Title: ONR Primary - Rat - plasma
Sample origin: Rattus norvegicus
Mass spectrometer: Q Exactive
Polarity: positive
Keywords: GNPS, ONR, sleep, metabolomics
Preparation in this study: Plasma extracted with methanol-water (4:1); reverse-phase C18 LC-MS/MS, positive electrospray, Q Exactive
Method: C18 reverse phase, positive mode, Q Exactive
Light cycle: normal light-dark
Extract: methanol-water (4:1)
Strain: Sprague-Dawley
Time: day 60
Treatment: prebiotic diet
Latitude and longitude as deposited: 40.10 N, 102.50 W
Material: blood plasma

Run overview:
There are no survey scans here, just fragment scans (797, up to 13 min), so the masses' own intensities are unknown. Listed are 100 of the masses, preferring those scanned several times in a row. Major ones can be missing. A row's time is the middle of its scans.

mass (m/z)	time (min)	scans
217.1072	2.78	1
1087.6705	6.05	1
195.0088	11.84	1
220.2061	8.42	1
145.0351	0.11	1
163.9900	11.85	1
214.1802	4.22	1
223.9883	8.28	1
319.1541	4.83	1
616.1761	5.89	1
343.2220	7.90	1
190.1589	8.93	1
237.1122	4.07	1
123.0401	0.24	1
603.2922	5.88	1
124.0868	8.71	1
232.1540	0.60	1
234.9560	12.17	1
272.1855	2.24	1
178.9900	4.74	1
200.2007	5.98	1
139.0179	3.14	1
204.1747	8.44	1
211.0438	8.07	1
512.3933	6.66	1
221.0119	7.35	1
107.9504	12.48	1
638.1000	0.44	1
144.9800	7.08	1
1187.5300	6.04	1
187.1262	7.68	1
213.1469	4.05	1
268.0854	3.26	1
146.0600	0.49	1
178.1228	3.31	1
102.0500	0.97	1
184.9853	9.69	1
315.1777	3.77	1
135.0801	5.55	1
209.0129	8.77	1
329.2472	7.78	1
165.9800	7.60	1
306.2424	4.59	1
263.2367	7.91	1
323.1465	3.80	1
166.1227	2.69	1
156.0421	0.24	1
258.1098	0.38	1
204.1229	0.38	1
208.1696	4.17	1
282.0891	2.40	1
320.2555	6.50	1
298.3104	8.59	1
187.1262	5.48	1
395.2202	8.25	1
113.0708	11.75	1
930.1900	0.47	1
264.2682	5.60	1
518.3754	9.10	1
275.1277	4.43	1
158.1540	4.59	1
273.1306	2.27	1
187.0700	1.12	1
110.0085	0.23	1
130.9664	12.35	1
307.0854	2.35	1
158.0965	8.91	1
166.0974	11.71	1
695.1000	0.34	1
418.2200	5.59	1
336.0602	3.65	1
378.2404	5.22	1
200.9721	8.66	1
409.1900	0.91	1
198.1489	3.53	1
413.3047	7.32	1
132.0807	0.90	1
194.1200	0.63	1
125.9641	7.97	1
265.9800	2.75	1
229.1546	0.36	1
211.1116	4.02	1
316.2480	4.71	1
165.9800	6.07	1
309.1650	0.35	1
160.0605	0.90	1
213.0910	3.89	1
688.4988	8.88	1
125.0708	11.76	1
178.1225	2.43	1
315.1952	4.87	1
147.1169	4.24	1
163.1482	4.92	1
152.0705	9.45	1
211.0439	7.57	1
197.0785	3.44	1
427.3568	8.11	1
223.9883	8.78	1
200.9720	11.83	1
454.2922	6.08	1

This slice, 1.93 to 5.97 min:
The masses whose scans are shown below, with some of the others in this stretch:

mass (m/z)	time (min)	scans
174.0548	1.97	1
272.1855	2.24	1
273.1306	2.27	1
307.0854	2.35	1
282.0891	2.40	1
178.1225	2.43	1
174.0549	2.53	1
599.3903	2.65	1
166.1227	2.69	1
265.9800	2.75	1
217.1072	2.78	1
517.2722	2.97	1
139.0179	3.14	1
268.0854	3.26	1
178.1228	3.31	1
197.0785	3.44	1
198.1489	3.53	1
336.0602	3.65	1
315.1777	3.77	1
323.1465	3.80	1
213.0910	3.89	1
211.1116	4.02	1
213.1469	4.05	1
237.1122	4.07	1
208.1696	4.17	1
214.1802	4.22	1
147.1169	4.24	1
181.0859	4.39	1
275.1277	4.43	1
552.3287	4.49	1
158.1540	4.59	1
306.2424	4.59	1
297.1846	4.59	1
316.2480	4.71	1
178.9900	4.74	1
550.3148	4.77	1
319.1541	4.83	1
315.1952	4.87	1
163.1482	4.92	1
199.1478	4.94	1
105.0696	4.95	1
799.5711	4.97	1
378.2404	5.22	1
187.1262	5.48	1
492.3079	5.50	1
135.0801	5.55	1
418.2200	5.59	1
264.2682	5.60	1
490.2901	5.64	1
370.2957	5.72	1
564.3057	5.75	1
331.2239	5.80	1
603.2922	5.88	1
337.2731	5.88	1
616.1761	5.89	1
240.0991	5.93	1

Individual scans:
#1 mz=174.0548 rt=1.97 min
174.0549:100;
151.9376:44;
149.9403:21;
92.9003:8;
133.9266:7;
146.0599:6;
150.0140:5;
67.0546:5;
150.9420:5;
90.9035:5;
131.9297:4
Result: Ion formula probably C10H8NO2+. The call may need more than this one scan.

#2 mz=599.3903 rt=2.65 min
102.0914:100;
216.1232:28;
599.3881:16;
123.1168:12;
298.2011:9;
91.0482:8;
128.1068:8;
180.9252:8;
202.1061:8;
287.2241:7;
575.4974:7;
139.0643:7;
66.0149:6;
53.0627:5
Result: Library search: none. Formula: undetermined. Small ions: 128.1068 C7H14NO+, 123.1168 C9H15+, 102.0914 C5H12NO+.

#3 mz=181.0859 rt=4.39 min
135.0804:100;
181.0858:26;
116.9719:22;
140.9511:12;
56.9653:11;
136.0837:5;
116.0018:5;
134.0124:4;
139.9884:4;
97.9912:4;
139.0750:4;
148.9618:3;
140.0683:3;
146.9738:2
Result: Ion C10H13O3+, likely [M+H]+ of C10H12O3; structure open.

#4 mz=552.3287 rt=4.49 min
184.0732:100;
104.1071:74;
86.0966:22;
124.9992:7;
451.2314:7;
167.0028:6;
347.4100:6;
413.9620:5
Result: Assigned ions: 184.0732 C5H15NO4P+, 124.9992 C2H6O4P+, 104.1071 C5H14NO+, 86.0966 C5H12N+. Tentatively the lipid LPC 18:2;O2 (C26H50NO9P, [M+H]+).

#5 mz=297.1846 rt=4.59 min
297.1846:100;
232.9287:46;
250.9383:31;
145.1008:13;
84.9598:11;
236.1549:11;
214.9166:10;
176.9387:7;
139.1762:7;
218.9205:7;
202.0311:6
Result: Ion C20H25O2+, likely [M+H]+ of C20H24O2; structure open.

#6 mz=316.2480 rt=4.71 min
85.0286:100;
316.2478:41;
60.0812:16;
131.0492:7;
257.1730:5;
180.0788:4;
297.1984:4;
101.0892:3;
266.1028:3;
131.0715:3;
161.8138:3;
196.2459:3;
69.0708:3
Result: Ion formula C17H34NO4+; adduct and structure open.

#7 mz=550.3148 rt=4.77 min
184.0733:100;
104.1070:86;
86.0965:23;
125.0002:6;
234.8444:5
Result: Assigned product ions: 184.0733 C5H15NO4P+, 125.0002 C2H6O4P+, 104.1070 C5H14NO+, 86.0965 C5H12N+. Ion formula C26H49NO9P+; adduct and structure open. Likely class: Glycerophospholipids.

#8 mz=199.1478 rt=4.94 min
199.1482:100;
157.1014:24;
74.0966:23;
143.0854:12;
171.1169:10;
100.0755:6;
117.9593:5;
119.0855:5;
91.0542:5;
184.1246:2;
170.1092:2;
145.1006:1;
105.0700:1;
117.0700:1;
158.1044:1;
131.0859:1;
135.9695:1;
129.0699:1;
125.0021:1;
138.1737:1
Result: Ion formula C15H19+; adduct and structure open.

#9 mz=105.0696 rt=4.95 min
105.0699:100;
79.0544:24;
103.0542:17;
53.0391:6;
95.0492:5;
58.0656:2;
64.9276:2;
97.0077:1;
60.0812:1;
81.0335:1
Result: Assigned ions: 79.0544 C6H7+, 53.0391 C4H5+. Ion formula C8H9+; adduct and structure open.

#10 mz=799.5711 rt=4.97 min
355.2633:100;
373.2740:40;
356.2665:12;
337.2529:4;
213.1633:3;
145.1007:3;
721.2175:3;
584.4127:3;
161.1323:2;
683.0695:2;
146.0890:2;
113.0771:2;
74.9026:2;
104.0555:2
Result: Ion formula C48H79O9+; adduct and structure open. Another ion of the same compound would help confirm this.

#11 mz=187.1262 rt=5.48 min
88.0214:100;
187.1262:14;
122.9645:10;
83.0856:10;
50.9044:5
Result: [M+H]+ of C9H18N2S; best candidate, uncertain: 3-cyclohexyl-1,1-dimethylthiourea, CN(C)C(=S)NC1CCCCC1.
Chance of each structure for C9H18N2S [M+H]+: 3-cyclohexyl-1,1-dimethylthiourea, CN(C)C(=S)NC1CCCCC1, p=62%; other, p=38%

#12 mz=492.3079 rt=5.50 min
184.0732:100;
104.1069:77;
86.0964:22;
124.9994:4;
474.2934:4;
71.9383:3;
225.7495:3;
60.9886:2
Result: Assigned product ions: 184.0732 C5H15NO4P+, 104.1069 C5H14NO+, 86.0964 C5H12N+. [M+H]+ of LPC 16:2, C24H46NO7P (rule-based lipid annotation).

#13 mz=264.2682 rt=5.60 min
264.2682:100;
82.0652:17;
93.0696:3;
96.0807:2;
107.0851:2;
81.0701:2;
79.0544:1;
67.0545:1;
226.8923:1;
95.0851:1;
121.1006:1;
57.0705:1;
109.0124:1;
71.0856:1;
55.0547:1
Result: Assigned product ions: 107.0851 C8H11+, 96.0807 C6H10N+, 93.0696 C7H9+, 82.0652 C5H8N+. Ion formula C18H34N+; adduct and structure open.

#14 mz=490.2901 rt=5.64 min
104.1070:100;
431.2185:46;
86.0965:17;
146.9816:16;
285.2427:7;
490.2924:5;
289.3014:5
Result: Assigned product ions: 285.2427 C17H33O3+, 146.9816 C2H5NaO4P+, 104.1070 C5H14NO+, 86.0965 C5H12N+. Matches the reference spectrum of LPC 14:0: C22H46NO7P, ion [M+Na]+.

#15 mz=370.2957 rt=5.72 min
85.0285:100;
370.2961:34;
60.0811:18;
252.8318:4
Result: Ion formula probably C21H40NO4+.

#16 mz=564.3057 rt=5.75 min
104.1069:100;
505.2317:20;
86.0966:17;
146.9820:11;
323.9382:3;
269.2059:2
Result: Assigned ions: 505.2317 C25H39NaO7P+, 146.9820 C2H5NaO4P+, 104.1069 C5H14NO+, 86.0966 C5H12N+. Tentatively the lipid LPC 20:5 (C28H48NO7P, [M+Na]+).

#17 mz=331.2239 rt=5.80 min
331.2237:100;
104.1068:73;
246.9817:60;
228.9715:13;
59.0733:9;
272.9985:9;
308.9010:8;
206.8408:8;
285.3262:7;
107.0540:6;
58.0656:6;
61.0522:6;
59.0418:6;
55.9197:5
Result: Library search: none. Formula: undetermined. Small ions: 104.1068 C5H14NO+, 58.0656 C3H8N+. Often a marker: 104.1068 (choline); isomers are possible.

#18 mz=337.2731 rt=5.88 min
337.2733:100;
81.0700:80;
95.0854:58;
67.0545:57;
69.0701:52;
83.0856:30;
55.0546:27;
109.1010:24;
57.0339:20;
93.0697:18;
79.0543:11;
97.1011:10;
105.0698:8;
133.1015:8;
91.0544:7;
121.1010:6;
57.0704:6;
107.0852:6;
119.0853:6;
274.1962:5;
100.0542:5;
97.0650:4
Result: Ion formula C21H37O3+; adduct and structure open.

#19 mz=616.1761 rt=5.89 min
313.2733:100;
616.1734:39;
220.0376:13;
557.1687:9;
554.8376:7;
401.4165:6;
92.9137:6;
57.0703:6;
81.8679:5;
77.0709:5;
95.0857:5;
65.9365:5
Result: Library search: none. Formula: undetermined. Small ions: 95.0857 C7H11+, 77.0709 C2H9N2O+, 57.0703 C4H9+.

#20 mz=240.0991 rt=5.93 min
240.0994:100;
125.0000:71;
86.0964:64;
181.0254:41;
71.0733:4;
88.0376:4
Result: [M]+ of C8H19NO5P; a weak lead is C[N+](C)(C)CCOP(=O)(O)OCCC=O or something close to it. Likely class: Organic phosphoric acids and derivatives.

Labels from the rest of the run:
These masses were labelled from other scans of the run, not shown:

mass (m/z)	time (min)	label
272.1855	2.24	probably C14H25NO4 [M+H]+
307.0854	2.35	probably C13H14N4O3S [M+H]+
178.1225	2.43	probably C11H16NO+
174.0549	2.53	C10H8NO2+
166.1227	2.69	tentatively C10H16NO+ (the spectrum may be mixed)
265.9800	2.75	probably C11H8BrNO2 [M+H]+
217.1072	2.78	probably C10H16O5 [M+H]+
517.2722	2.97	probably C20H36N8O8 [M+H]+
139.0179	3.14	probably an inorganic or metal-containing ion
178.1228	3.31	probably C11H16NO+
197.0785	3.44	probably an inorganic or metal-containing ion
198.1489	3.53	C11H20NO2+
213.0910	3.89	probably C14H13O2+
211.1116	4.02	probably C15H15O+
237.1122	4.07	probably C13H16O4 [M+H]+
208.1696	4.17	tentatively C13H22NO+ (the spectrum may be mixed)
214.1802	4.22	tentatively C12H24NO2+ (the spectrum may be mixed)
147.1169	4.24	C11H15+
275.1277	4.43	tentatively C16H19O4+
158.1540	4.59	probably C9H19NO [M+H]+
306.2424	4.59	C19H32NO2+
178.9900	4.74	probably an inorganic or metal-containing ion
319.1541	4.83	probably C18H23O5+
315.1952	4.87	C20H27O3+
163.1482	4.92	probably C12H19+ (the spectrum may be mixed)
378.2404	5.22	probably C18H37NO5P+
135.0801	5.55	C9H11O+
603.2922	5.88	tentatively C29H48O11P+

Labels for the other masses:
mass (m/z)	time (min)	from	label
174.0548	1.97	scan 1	tentatively C10H8NO2+
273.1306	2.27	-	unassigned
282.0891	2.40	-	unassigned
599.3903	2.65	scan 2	unassigned
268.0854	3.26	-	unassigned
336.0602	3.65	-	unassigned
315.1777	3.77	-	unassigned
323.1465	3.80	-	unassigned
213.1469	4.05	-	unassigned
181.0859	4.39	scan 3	probably C10H12O3 [M+H]+
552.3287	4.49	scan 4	tentatively LPC 18:2;O2, C26H50NO9P [M+H]+
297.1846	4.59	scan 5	probably C20H24O2 [M+H]+
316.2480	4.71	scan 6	C17H34NO4+
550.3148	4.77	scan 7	C26H49NO9P+
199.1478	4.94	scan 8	C15H19+
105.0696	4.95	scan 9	C8H9+
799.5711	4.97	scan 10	probably C48H79O9+
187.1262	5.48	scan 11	tentatively 3-cyclohexyl-1,1-dimethylthiourea, C9H18N2S [M+H]+
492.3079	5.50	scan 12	LPC 16:2, C24H46NO7P [M+H]+
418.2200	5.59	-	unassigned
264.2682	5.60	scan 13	C18H34N+
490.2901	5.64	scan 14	putatively LPC 14:0, C22H46NO7P [M+Na]+
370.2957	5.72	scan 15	tentatively C21H40NO4+
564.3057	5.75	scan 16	tentatively LPC 20:5, C28H48NO7P [M+Na]+
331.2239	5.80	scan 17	unassigned
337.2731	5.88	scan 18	C21H37O3+
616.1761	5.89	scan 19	unassigned
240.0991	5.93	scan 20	tentatively C[N+](C)(C)CCOP(=O)(O)OCCC=O or an isomer, C8H19NO5P [M]+